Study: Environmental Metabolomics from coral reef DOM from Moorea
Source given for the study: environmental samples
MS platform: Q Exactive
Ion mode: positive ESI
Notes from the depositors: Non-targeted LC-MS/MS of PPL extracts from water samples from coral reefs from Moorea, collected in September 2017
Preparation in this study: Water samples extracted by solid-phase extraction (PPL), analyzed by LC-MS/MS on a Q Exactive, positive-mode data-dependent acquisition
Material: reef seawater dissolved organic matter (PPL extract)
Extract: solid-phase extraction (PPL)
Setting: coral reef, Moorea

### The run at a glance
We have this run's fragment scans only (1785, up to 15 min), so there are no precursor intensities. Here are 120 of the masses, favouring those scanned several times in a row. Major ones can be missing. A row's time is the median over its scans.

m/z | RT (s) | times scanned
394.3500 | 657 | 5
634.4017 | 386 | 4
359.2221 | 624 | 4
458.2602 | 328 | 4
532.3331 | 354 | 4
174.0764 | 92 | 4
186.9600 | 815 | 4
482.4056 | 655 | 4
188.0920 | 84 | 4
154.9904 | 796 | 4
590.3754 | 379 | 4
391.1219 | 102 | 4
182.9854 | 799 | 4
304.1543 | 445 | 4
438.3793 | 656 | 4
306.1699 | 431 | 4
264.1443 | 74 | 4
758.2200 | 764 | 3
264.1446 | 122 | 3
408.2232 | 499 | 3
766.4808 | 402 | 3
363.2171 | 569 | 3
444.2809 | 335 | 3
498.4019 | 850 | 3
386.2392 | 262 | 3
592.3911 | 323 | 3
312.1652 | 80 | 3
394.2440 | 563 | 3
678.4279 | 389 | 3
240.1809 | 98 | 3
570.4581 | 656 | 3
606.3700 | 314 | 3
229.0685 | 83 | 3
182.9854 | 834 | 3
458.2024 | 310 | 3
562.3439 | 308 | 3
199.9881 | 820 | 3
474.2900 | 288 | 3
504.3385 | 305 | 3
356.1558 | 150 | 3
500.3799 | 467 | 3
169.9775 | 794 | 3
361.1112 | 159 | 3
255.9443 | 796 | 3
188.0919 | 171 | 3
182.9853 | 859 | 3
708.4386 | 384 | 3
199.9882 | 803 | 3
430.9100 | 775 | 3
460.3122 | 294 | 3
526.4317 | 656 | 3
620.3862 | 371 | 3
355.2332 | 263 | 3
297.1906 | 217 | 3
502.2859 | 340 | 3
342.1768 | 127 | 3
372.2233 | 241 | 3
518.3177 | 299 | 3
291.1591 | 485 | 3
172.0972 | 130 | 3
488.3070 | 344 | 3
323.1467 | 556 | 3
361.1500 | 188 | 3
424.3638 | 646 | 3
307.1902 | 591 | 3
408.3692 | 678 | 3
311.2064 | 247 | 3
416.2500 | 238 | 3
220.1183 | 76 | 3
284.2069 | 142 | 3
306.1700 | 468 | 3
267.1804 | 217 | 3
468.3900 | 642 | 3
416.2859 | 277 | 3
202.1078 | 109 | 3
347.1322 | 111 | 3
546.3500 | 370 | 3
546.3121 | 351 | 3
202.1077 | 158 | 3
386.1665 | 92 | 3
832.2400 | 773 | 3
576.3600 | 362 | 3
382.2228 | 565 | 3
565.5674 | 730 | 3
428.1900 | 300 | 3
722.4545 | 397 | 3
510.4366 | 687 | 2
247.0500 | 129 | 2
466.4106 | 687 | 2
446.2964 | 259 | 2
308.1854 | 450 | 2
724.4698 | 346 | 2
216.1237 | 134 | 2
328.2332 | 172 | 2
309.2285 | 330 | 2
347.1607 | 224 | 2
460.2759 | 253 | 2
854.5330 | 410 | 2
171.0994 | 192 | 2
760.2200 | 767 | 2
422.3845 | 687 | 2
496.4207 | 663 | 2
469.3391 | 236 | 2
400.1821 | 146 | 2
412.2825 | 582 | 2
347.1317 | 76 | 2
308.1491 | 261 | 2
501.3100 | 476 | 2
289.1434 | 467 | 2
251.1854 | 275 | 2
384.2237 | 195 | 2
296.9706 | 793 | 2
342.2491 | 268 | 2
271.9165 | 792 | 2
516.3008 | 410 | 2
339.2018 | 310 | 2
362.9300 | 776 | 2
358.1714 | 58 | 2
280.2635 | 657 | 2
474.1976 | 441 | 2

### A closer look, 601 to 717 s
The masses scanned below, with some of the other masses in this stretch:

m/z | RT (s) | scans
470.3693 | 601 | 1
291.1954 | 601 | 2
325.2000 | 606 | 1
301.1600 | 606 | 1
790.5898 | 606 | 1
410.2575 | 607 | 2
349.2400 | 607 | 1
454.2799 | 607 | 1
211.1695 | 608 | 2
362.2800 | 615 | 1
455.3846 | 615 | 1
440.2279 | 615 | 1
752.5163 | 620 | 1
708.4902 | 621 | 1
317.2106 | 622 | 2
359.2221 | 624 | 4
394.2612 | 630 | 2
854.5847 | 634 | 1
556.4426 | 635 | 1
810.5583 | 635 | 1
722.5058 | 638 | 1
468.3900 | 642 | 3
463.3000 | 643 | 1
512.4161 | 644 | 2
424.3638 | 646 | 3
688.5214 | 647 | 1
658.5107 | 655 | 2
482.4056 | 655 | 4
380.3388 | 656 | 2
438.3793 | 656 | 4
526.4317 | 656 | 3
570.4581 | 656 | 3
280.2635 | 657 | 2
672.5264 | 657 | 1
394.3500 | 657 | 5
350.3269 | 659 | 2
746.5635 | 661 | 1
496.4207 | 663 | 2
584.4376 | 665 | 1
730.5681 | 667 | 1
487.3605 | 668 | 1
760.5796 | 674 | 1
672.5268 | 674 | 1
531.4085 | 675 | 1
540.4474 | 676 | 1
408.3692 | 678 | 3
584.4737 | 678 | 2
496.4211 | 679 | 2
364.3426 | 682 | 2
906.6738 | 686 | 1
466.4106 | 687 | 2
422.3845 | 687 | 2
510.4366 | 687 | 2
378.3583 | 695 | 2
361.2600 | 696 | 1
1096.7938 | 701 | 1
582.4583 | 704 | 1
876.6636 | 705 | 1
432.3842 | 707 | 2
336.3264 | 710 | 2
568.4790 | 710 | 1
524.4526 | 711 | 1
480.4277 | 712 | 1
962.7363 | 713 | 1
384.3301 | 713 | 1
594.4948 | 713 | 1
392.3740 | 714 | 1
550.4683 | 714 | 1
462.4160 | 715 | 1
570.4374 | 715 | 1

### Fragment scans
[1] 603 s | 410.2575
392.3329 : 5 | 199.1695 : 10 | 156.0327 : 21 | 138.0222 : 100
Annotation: C19H40NO6S+; most likely C19H39NO6S as [M+H]+. No structure assigned. A better scan would help confirm this.
Fragment ions: 138.0222 = C3H8NO3S+; 156.0327 = C3H10NO4S+; 199.1695 = C12H23O2+

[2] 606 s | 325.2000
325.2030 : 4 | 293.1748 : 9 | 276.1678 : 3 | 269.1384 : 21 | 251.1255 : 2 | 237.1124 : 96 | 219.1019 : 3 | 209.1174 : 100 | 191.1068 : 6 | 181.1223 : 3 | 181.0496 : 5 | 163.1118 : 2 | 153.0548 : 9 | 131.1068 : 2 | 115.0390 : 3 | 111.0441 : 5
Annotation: C18H29O5+; most likely C18H28O5 as [M+H]+. No structure assigned.
Fragment ions: 111.0441 = C6H7O2+; 153.0548 = C8H9O3+; 181.0496 = C9H9O4+; 191.1068 = C12H15O2+; 209.1174 = C12H17O3+; 237.1124 = C13H17O4+ loss of C5H12O; 269.1384 = C14H21O5+ loss of C4H8; 293.1748 = C17H25O4+ loss of CH4O; 325.2030 = C18H29O5+ (precursor)

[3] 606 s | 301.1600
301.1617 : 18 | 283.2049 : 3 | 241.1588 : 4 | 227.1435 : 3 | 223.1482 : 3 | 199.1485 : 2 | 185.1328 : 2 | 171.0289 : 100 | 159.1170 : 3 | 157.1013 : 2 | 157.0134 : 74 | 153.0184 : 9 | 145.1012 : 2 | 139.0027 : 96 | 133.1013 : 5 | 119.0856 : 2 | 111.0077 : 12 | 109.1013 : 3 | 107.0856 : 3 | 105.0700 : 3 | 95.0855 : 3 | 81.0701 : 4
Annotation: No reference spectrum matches. Formula: undetermined. Small ions: 111.0077 C5H3O3+.

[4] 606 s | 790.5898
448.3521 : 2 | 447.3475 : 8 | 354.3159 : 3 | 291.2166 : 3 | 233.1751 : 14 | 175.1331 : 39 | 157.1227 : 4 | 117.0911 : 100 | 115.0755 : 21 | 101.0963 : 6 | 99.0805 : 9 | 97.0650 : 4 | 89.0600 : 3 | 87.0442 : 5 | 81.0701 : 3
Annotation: Likely CC(O)COC(C)COC(C)COC(C)COC(C)COC(C)COC(C)COC(C)COC(C)COC(C)COC(C)COC(C)COC(C)CO (C39H80O14, [M+NH4]+). Likely class: Organooxygen compounds.
Structure candidates for C39H80O14 [M+NH4]+, most likely first: CC(O)COC(C)COC(C)COC(C)COC(C)COC(C)COC(C)COC(C)COC(C)COC(C)COC(C)COC(C)COC(C)CO, p=0.76; other, p=0.24
Fragment ions: 87.0442 = C4H7O2+; 99.0805 = C6H11O+; 101.0963 = C6H13O+; 115.0755 = C6H11O2+; 117.0911 = C6H13O2+; 175.1331 = C9H19O3+; 233.1751 = C12H25O4+

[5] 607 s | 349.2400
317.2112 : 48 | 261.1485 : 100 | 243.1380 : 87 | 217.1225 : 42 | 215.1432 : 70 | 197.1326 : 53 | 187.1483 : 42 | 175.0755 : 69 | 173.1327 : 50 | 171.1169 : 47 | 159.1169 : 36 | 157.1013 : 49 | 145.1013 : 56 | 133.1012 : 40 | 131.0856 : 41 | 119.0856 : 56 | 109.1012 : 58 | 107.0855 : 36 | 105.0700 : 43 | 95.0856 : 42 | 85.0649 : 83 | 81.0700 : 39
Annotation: Best ion formula, uncertain: C21H33O4+.
Fragment ions: 81.0700 = C6H9+; 85.0649 = C5H9O+; 95.0856 = C7H11+; 105.0700 = C8H9+; 107.0855 = C8H11+; 109.1012 = C8H13+; 119.0856 = C9H11+; 131.0856 = C10H11+; 133.1012 = C10H13+; 145.1013 = C11H13+; 157.1013 = C12H13+; 159.1169 = C12H15+; 171.1169 = C13H15+; 173.1327 = C13H17+; 175.0755 = C11H11O2+; 187.1483 = C14H19+; 215.1432 = C15H19O+; 217.1225 = C14H17O2+; 261.1485 = C16H21O3+ loss of C5H12O; 317.2112 = C20H29O3+ loss of CH4O

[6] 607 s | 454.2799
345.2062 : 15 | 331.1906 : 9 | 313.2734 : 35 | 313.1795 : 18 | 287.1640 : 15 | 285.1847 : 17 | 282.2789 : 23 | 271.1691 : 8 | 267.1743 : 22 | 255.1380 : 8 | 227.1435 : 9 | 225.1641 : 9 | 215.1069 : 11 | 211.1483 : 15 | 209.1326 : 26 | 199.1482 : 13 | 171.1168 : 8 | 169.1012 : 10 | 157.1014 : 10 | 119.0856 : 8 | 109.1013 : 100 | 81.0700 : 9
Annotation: Ion formula C24H40NO7+; adduct and structure open.
Fragment ions: 81.0700 = C6H9+; 109.1013 = C8H13+; 119.0856 = C9H11+; 157.1014 = C12H13+; 169.1012 = C13H13+; 171.1168 = C13H15+; 199.1482 = C15H19+; 209.1326 = C16H17+; 211.1483 = C16H19+; 215.1069 = C14H15O2+; 225.1641 = C17H21+; 227.1435 = C16H19O+; 282.2789 = C18H36NO+; 313.2734 = C19H37O3+; 345.2062 = C21H29O4+

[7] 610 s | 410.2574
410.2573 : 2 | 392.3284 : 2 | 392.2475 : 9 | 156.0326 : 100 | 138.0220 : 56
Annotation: C19H40NO6S+; most likely C19H39NO6S as [M+H]+. No structure assigned.
Fragment ions: 138.0220 = C3H8NO3S+; 156.0326 = C3H10NO4S+; 392.2475 = C19H38NO5S+ loss of H2O; 410.2573 = C19H40NO6S+ (precursor)

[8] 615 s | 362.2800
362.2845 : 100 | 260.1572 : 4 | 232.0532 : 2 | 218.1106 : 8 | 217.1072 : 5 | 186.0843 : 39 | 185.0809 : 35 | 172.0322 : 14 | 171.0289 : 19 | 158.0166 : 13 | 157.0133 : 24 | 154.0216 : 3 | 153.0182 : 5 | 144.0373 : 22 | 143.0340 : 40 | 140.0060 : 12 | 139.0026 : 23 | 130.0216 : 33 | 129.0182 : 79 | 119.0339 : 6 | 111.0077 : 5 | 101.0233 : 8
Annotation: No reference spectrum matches. Formula: undetermined. Small ions: 157.0133 C6H5O5+, 143.0340 C6H7O4+, 129.0182 C5H5O4+, 119.0339 C4H7O4+, 111.0077 C5H3O3+, 101.0233 C4H5O3+.

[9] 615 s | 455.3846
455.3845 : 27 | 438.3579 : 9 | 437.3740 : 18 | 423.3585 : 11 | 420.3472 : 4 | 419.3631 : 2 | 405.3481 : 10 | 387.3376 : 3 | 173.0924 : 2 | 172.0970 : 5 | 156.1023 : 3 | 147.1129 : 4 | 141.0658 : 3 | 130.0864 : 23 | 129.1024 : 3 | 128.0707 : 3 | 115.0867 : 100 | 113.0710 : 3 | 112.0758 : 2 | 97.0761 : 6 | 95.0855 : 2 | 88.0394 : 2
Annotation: C26H51N2O4+; most likely C26H50N2O4 as [M+H]+. No structure assigned. Likely class: Carboxylic acids and derivatives.
Fragment ions: 97.0761 = C5H9N2+; 115.0867 = C5H11N2O+; 130.0864 = C6H12NO2+; 172.0970 = C8H14NO3+; 405.3481 = C25H45N2O2+; 420.3472 = C26H46NO3+ loss of H2O + NH3; 423.3585 = C25H47N2O3+ loss of CH4O; 437.3740 = C26H49N2O3+ loss of H2O; 438.3579 = C26H48NO4+ loss of NH3; 455.3845 = C26H51N2O4+ (precursor)

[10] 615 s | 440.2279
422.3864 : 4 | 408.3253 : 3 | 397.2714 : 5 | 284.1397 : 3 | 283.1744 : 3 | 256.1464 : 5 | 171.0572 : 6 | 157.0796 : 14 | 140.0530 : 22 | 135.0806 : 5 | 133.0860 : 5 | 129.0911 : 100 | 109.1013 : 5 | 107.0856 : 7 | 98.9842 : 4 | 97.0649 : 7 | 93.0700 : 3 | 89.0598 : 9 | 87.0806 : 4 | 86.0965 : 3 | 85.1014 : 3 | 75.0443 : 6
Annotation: Best ion formula, uncertain: C22H34NO8+. This ion alone may not settle the call.
Fragment ions: 75.0443 = C3H7O2+; 87.0806 = C5H11O+; 89.0598 = C4H9O2+; 97.0649 = C6H9O+; 107.0856 = C8H11+; 109.1013 = C8H13+; 129.0911 = C7H13O2+; 133.0860 = C6H13O3+; 135.0806 = C9H11O+

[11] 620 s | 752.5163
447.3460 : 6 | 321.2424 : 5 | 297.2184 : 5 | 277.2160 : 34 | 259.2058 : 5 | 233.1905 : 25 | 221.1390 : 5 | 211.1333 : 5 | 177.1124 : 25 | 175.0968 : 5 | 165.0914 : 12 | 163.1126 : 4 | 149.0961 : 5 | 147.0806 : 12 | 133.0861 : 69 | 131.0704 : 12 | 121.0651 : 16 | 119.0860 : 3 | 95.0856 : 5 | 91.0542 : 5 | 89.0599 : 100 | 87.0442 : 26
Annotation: [M+NH4]+ of C38H70O13; best candidate, uncertain: CC(C)(C)CC(C)(C)c1ccc(OCCOCCOCCOCCOCCOCCOCCOCCOCCOCCOCCOCCO)cc1. Likely class: Benzene and substituted derivatives.
Structure candidates for C38H70O13 [M+NH4]+, most likely first: CC(C)(C)CC(C)(C)c1ccc(OCCOCCOCCOCCOCCOCCOCCOCCOCCOCCOCCOCCO)cc1, p=0.59; CCCCCCCCc1ccc(OCCOCCOCCOCCOCCOCCOCCOCCOCCOCCOCCOCCO)cc1, p=0.08; other, p=0.33
Fragment ions: 87.0442 = C4H7O2+; 89.0599 = C4H9O2+; 91.0542 = C7H7+; 95.0856 = C7H11+; 121.0651 = C8H9O+; 131.0704 = C6H11O3+; 133.0861 = C6H13O3+; 147.0806 = C10H11O+; 149.0961 = C10H13O+; 163.1126 = C11H15O+; 165.0914 = C10H13O2+; 175.0968 = C8H15O4+; 177.1124 = C8H17O4+; 211.1333 = C12H19O3+; 221.1390 = C10H21O5+; 233.1905 = C16H25O+; 259.2058 = C18H27O+; 277.2160 = C18H29O2+; 321.2424 = C20H33O3+

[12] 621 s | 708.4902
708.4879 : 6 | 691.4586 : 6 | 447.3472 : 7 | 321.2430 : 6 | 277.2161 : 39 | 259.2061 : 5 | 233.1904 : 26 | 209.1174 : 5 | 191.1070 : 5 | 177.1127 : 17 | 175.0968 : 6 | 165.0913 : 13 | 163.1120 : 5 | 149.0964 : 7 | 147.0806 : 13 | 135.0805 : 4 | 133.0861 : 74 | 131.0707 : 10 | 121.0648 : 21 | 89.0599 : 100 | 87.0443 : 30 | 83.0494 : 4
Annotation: [M+NH4]+ of C36H66O12; best candidate, uncertain: Octoxynol-11, CC(C)(C)CC(C)(C)c1ccc(OCCOCCOCCOCCOCCOCCOCCOCCOCCOCCOCCO)cc1.
Structure candidates for C36H66O12 [M+NH4]+, most likely first: Octoxynol-11, CC(C)(C)CC(C)(C)c1ccc(OCCOCCOCCOCCOCCOCCOCCOCCOCCOCCOCCO)cc1, p=0.58; CCCCCCCCc1ccc(OCCOCCOCCOCCOCCOCCOCCOCCOCCOCCOCCO)cc1, p=0.08; other, p=0.34
Fragment ions: 83.0494 = C5H7O+; 87.0443 = C4H7O2+; 89.0599 = C4H9O2+; 121.0648 = C8H9O+; 131.0707 = C6H11O3+; 133.0861 = C6H13O3+; 135.0805 = C9H11O+; 147.0806 = C10H11O+; 149.0964 = C10H13O+; 163.1120 = C11H15O+; 165.0913 = C10H13O2+; 175.0968 = C8H15O4+; 177.1127 = C8H17O4+; 191.1070 = C12H15O2+; 209.1174 = C12H17O3+; 233.1904 = C16H25O+; 259.2061 = C18H27O+; 277.2161 = C18H29O2+; 321.2430 = C20H33O3+; 708.4879 = C36H70NO12+ (precursor)

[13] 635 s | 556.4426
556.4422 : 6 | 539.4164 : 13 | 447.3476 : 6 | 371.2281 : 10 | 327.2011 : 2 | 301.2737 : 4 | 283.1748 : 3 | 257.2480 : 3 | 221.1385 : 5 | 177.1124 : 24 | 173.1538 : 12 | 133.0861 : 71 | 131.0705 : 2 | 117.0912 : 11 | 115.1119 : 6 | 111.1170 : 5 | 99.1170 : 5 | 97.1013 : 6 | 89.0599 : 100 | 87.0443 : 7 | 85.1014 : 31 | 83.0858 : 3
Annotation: [M+NH4]+ of C28H58O9; a weak lead is Octaethylene glycol monododecyl ether, CCCCCCCCCCCCOCCOCCOCCOCCOCCOCCOCCOCCO or something close to it. Likely class: Organooxygen compounds.
Fragment ions: 85.1014 = C6H13+; 87.0443 = C4H7O2+; 89.0599 = C4H9O2+; 97.1013 = C7H13+; 99.1170 = C7H15+; 111.1170 = C8H15+; 115.1119 = C7H15O+; 117.0912 = C6H13O2+; 133.0861 = C6H13O3+; 173.1538 = C10H21O2+; 177.1124 = C8H17O4+; 221.1385 = C10H21O5+; 301.2737 = C18H37O3+; 371.2281 = C16H35O9+; 539.4164 = C28H59O9+ loss of NH3; 556.4422 = C28H62NO9+ (precursor)

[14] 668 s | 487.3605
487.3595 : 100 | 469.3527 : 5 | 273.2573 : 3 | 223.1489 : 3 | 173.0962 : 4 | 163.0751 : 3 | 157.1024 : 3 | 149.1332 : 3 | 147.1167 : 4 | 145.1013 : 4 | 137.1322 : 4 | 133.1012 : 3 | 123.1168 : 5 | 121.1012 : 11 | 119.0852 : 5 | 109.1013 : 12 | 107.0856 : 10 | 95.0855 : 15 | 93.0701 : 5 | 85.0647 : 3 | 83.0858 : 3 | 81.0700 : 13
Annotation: C25H52NaO7+; most likely C25H52O7 as [M+Na]+. No structure assigned. Likely class: Organooxygen compounds. This ion alone may not settle the call.
Fragment ions: 81.0700 = C6H9+; 83.0858 = C6H11+; 85.0647 = C5H9O+; 93.0701 = C7H9+; 95.0855 = C7H11+; 107.0856 = C8H11+; 109.1013 = C8H13+; 119.0852 = C9H11+; 121.1012 = C9H13+; 123.1168 = C9H15+; 133.1012 = C10H13+; 137.1322 = C10H17+; 145.1013 = C11H13+; 147.1167 = C11H15+; 149.1332 = C11H17+; 163.0751 = C10H11O2+; 173.0962 = C12H13O+; 487.3595 = C25H52NaO7+ (precursor)

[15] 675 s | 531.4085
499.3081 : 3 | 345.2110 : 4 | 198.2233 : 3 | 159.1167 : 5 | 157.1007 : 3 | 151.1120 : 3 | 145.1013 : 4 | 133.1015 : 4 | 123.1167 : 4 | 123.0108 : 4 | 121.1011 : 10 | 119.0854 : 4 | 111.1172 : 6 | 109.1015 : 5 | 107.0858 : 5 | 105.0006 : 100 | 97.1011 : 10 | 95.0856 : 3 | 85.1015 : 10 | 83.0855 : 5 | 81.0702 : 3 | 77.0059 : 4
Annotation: C30H59O5S+; most likely C30H58O5S as [M+H]+. No structure assigned. Likely class: Carboxylic acids and derivatives.
Structure candidates for C30H58O5S [M+H]+, most likely first: Didodecyl 3,3'-sulphinylbispropionate, CCCCCCCCCCCCOC(=O)CC[S+]([O-])CCC(=O)OCCCCCCCCCCCC, p=0.23; CCCCCCCCCCCCOC(=O)CCSCCC(=O)OCCCCCCCCCCCCO (in silico), p=0.08; CCCCCCCCCCCCOC(=O)CCSCC(O)C(=O)OCCCCCCCCCCCC, p=0.04; CCCCCCCCCCCCOC(=O)CCSCCC(=O)OCCCCCCC(O)CCCCC, p=0.04; other, p=0.61
Fragment ions: 77.0059 = C2H5OS+; 83.0855 = C6H11+; 85.1015 = C6H13+; 97.1011 = C7H13+; 105.0006 = C3H5O2S+; 107.0858 = C8H11+; 109.1015 = C8H13+; 111.1172 = C8H15+; 121.1011 = C9H13+; 123.0108 = C3H7O3S+; 133.1015 = C10H13+; 159.1167 = C12H15+

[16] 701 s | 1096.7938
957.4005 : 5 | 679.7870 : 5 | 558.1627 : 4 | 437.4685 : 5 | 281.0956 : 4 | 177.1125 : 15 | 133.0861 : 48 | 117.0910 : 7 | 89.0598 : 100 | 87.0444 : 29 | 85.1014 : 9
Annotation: [M+NH4]+ of C54H110O20; a weak lead is CCCCCCCCCCCCCCCCOCCOCCOCCOCCOCCOCCOCCOCCOCCOCCOCCOCCOCCOCCOCCOCCOCCOCCOCCO or something close to it.
Structure candidates for C54H110O20 [M+NH4]+, most likely first: CCCCCCCCCCCCCCCCOCCOCCOCCOCCOCCOCCOCCOCCOCCOCCOCCOCCOCCOCCOCCOCCOCCOCCOCCO, p=0.36; other, p=0.64
Fragment ions: 85.1014 = C6H13+; 87.0444 = C4H7O2+; 89.0598 = C4H9O2+; 117.0910 = C6H13O2+; 133.0861 = C6H13O3+; 177.1125 = C8H17O4+; 281.0956 = C21H13O+

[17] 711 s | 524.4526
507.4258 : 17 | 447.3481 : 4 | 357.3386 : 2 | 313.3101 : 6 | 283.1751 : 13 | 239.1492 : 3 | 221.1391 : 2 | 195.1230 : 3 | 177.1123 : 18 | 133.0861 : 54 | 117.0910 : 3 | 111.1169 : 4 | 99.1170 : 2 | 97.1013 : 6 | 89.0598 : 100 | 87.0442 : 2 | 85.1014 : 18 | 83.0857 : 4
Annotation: [M+NH4]+ of C28H58O7; a weak lead is CCCCCCCCCCCCCCCCOCCOCCOCCOCCOCCOCCO or something close to it. Likely class: Organooxygen compounds.
Fragment ions: 83.0857 = C6H11+; 85.1014 = C6H13+; 97.1013 = C7H13+; 283.1751 = C12H27O7+; 507.4258 = C28H59O7+ loss of NH3

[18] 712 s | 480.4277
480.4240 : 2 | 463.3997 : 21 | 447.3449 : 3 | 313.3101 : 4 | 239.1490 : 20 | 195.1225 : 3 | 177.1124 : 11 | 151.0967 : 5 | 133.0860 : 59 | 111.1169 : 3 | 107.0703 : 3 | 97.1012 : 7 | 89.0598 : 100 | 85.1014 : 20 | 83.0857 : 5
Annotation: [M+NH4]+ of C26H54O6; a weak lead is 2-[2-[2-[2-(2-hexadecoxyethoxy)ethoxy]ethoxy]ethoxy]ethanol, CCCCCCCCCCCCCCCCOCCOCCOCCOCCOCCO or something close to it. Likely class: Organooxygen compounds.
Fragment ions: 83.0857 = C6H11+; 85.1014 = C6H13+; 97.1012 = C7H13+; 151.0967 = C6H15O4+; 239.1490 = C10H23O6+; 463.3997 = C26H55O6+ loss of NH3; 480.4240 = C26H58NO6+ (precursor)

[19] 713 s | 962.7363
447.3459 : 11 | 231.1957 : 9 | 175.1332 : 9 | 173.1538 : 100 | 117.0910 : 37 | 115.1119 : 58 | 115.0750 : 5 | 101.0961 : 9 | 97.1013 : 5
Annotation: Best ion formula, uncertain: C49H104NO16+.
Structure candidates for C49H100O16 [M+NH4]+, most likely first: CCCCOCC(C)OCC(C)OCC(C)OCC(C)OCC(C)OCC(C)OCC(C)OCC(C)OCC(C)OCC(C)OCC(C)OCC(C)OCC(C)OCC(C)OCC(C)O (in silico), p=0.13; other, p=0.87
Fragment ions: 97.1013 = C7H13+; 101.0961 = C6H13O+; 115.0750 = C6H11O2+; 115.1119 = C7H15O+; 117.0910 = C6H13O2+; 173.1538 = C10H21O2+; 175.1332 = C9H19O3+; 231.1957 = C13H27O3+

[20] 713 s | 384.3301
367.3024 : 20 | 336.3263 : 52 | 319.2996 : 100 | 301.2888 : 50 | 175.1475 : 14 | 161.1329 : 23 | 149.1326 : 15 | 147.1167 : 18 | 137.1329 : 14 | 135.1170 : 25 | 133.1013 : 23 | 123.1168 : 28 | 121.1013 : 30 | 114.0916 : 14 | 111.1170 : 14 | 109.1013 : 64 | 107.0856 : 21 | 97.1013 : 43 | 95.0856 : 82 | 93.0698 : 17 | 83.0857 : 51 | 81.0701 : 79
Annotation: C23H46NOS+; most likely C23H45NOS as [M+H]+. No structure assigned.
Fragment ions: 81.0701 = C6H9+; 83.0857 = C6H11+; 93.0698 = C7H9+; 95.0856 = C7H11+; 97.1013 = C7H13+; 107.0856 = C8H11+; 109.1013 = C8H13+; 111.1170 = C8H15+; 114.0916 = C6H12NO+; 121.1013 = C9H13+; 123.1168 = C9H15+; 133.1013 = C10H13+; 135.1170 = C10H15+; 137.1329 = C10H17+; 147.1167 = C11H15+; 149.1326 = C11H17+; 161.1329 = C12H17+; 175.1475 = C13H19+; 301.2888 = C22H37+; 319.2996 = C22H39O+; 336.3263 = C22H42NO+ loss of CH4S; 367.3024 = C23H43OS+ loss of NH3

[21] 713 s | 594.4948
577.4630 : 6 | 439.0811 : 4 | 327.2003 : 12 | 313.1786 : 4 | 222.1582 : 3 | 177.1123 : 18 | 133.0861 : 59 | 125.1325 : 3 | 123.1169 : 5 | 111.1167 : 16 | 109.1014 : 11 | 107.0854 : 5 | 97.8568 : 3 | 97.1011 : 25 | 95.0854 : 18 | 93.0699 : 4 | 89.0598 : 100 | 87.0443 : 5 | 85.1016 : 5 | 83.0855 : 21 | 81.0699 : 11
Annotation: [M+NH4]+ of C32H64O8; a weak lead is CCCCCCCCC=CCCCCCCCCOCCOCCOCCOCCOCCOCCOCCO or something close to it. Likely class: Organooxygen compounds.
Fragment ions: 81.0699 = C6H9+; 83.0855 = C6H11+; 85.1016 = C6H13+; 87.0443 = C4H7O2+; 93.0699 = C7H9+; 95.0854 = C7H11+; 97.1011 = C7H13+; 107.0854 = C8H11+; 109.1014 = C8H13+; 111.1167 = C8H15+; 123.1169 = C9H15+

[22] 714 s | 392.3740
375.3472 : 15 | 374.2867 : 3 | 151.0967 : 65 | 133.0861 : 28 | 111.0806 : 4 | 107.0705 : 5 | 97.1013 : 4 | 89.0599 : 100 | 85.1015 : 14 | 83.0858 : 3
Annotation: [M+NH4]+ of C22H46O4; probably 2-[2-(2-hexadecoxyethoxy)ethoxy]ethanol, CCCCCCCCCCCCCCCCOCCOCCOCCO or a near isomer. Likely class: Organooxygen compounds.
Fragment ions: 85.1015 = C6H13+; 107.0705 = C4H11O3+; 111.0806 = C7H11O+; 151.0967 = C6H15O4+; 375.3472 = C22H47O4+ loss of NH3

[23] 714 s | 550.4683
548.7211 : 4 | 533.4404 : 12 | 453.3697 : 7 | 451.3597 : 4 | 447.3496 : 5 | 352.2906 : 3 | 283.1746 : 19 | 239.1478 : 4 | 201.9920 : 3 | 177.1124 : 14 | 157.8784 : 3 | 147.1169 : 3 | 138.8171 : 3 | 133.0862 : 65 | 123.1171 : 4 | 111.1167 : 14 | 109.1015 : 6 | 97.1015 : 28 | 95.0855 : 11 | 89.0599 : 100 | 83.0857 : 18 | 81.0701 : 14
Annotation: [M+NH4]+ of C30H60O7; a weak lead is CCCCCCCCC=CCCCCCCCCOCCOCCOCCOCCOCCOCCO or something close to it. Likely class: Organooxygen compounds.
Fragment ions: 81.0701 = C6H9+; 83.0857 = C6H11+; 95.0855 = C7H11+; 97.1015 = C7H13+; 109.1015 = C8H13+; 111.1167 = C8H15+; 283.1746 = C12H27O7+; 533.4404 = C30H61O7+ loss of NH3

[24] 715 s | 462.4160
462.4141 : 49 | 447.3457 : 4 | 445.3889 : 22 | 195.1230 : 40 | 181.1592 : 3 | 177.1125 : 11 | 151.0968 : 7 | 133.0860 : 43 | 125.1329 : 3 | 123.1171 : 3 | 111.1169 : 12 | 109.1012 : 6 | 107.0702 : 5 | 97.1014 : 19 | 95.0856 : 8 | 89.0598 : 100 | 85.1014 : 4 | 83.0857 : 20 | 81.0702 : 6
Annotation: [M+NH4]+ of C26H52O5; a weak lead is 2-[2-[2-(2-octadec-9-enoxyethoxy)ethoxy]ethoxy]ethanol, CCCCCCCCC=CCCCCCCCCOCCOCCOCCOCCO or something close to it. Likely class: Organooxygen compounds.
Fragment ions: 81.0702 = C6H9+; 83.0857 = C6H11+; 85.1014 = C6H13+; 95.0856 = C7H11+; 97.1014 = C7H13+; 107.0702 = C4H11O3+; 109.1012 = C8H13+; 111.1169 = C8H15+; 151.0968 = C6H15O4+; 195.1230 = C8H19O5+; 445.3889 = C26H53O5+ loss of NH3; 462.4141 = C26H56NO5+ (precursor)

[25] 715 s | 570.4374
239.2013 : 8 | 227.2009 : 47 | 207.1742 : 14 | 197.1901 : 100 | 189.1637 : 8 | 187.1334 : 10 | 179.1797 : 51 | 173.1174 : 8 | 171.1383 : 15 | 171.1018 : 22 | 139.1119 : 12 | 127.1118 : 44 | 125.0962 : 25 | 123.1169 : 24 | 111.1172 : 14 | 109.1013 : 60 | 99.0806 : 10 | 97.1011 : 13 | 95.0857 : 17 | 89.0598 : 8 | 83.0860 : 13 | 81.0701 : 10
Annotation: Best ion formula, uncertain: C32H60NO7+. This ion alone may not settle the call.
Fragment ions: 81.0701 = C6H9+; 83.0860 = C6H11+; 95.0857 = C7H11+; 97.1011 = C7H13+; 99.0806 = C6H11O+; 109.1013 = C8H13+; 111.1172 = C8H15+; 123.1169 = C9H15+; 125.0962 = C8H13O+; 127.1118 = C8H15O+; 139.1119 = C9H15O+; 171.1018 = C9H15O3+; 171.1383 = C10H19O2+; 173.1174 = C9H17O3+; 179.1797 = C13H23+; 187.1334 = C10H19O3+; 189.1637 = C14H21+; 197.1901 = C13H25O+; 207.1742 = C14H23O+; 227.2009 = C14H27O2+; 239.2013 = C15H27O2+

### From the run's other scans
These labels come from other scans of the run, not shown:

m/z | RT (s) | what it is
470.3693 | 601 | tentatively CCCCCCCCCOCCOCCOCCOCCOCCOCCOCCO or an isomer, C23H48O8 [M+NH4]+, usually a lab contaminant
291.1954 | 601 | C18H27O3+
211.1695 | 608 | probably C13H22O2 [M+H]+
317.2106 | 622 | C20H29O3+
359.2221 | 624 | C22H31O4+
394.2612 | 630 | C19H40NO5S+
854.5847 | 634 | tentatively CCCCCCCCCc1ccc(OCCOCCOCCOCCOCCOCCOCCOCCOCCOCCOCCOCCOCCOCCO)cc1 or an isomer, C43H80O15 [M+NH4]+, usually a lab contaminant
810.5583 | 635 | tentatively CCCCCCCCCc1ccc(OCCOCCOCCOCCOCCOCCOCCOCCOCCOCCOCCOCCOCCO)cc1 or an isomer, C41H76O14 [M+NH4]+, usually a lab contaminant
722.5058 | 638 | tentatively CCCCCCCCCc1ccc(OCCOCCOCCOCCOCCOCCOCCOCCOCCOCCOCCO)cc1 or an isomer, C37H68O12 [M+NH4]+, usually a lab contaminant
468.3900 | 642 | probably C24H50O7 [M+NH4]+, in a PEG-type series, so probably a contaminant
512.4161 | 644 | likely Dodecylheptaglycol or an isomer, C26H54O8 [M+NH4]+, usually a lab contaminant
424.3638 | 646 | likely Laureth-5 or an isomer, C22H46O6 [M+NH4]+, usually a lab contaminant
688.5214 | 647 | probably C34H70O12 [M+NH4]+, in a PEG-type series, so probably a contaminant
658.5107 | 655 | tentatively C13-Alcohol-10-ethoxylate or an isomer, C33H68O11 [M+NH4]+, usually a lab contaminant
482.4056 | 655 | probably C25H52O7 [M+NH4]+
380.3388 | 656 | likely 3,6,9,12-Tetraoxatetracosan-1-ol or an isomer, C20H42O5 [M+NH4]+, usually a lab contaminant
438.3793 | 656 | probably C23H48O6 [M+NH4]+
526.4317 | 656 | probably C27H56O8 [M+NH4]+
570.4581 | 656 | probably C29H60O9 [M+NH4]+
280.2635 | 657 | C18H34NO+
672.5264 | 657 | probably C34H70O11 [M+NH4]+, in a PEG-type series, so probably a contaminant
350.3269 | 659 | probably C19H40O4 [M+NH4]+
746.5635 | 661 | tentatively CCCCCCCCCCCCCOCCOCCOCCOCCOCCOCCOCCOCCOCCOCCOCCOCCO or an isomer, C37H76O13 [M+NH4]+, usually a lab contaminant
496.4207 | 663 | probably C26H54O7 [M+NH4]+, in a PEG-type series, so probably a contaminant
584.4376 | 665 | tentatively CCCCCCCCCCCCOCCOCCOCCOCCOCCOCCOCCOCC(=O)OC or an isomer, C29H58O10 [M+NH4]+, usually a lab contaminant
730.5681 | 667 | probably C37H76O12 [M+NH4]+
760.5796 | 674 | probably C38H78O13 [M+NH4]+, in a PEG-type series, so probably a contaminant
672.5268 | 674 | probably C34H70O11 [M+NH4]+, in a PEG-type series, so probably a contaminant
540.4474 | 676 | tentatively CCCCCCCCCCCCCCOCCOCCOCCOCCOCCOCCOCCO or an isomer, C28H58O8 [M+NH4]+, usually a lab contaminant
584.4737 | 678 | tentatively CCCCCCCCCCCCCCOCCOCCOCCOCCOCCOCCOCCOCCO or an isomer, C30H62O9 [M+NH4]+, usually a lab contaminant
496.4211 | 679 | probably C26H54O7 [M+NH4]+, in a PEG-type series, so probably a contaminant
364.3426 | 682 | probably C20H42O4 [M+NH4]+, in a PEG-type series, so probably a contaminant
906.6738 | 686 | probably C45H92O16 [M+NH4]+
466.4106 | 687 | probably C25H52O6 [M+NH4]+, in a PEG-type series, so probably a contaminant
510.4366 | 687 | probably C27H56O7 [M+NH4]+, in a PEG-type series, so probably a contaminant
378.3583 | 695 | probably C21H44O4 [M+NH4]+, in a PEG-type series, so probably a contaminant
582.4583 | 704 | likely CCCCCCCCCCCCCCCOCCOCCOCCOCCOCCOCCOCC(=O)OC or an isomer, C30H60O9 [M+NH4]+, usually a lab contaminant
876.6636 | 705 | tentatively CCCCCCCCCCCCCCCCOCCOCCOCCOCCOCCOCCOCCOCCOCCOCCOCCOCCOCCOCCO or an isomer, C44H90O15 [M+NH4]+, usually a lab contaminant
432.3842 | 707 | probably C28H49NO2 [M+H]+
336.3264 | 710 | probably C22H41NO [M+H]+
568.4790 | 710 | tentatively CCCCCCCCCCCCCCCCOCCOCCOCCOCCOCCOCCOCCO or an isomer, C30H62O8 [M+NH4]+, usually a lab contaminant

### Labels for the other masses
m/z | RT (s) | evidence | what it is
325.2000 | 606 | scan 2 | probably C18H28O5 [M+H]+
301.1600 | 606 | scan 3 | unassigned
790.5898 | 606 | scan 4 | likely CC(O)COC(C)COC(C)COC(C)COC(C)COC(C)COC(C)COC(C)COC(C)COC(C)COC(C)COC(C)COC(C)CO, C39H80O14 [M+NH4]+, usually a lab contaminant
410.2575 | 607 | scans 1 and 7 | probably C19H39NO6S [M+H]+
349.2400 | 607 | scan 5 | tentatively C21H33O4+
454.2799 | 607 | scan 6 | C24H40NO7+
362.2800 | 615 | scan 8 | unassigned
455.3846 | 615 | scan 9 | probably C26H50N2O4 [M+H]+
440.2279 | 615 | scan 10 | tentatively C22H34NO8+
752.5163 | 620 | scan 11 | tentatively CC(C)(C)CC(C)(C)c1ccc(OCCOCCOCCOCCOCCOCCOCCOCCOCCOCCOCCOCCO)cc1, C38H70O13 [M+NH4]+, usually a lab contaminant
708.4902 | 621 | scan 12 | tentatively Octoxynol-11, C36H66O12 [M+NH4]+, usually a lab contaminant
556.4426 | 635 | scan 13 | tentatively Octaethylene glycol monododecyl ether or an isomer, C28H58O9 [M+NH4]+, usually a lab contaminant
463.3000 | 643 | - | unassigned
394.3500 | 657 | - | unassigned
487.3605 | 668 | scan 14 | probably C25H52O7 [M+Na]+
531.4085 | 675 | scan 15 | probably C30H58O5S [M+H]+
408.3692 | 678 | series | likely a PEG-type polymer or detergent, one of a series with steps of C2H4O
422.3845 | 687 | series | likely a PEG-type polymer or detergent, one of a series with steps of C2H4O
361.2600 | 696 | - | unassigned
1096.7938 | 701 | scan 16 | tentatively CCCCCCCCCCCCCCCCOCCOCCOCCOCCOCCOCCOCCOCCOCCOCCOCCOCCOCCOCCOCCOCCOCCOCCOCCO or an isomer, C54H110O20 [M+NH4]+, usually a lab contaminant
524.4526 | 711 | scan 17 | tentatively CCCCCCCCCCCCCCCCOCCOCCOCCOCCOCCOCCO or an isomer, C28H58O7 [M+NH4]+, usually a lab contaminant
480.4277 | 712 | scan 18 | tentatively 2-[2-[2-[2-(2-hexadecoxyethoxy)ethoxy]ethoxy]ethoxy]ethanol or an isomer, C26H54O6 [M+NH4]+, usually a lab contaminant
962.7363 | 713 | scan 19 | tentatively C49H104NO16+
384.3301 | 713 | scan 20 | probably C23H45NOS [M+H]+
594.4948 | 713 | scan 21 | tentatively CCCCCCCCC=CCCCCCCCCOCCOCCOCCOCCOCCOCCOCCO or an isomer, C32H64O8 [M+NH4]+, usually a lab contaminant
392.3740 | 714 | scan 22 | likely 2-[2-(2-hexadecoxyethoxy)ethoxy]ethanol or an isomer, C22H46O4 [M+NH4]+, usually a lab contaminant
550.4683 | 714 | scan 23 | tentatively CCCCCCCCC=CCCCCCCCCOCCOCCOCCOCCOCCOCCO or an isomer, C30H60O7 [M+NH4]+, usually a lab contaminant
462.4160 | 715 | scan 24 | tentatively 2-[2-[2-(2-octadec-9-enoxyethoxy)ethoxy]ethoxy]ethanol or an isomer, C26H52O5 [M+NH4]+, usually a lab contaminant
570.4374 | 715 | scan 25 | tentatively C32H60NO7+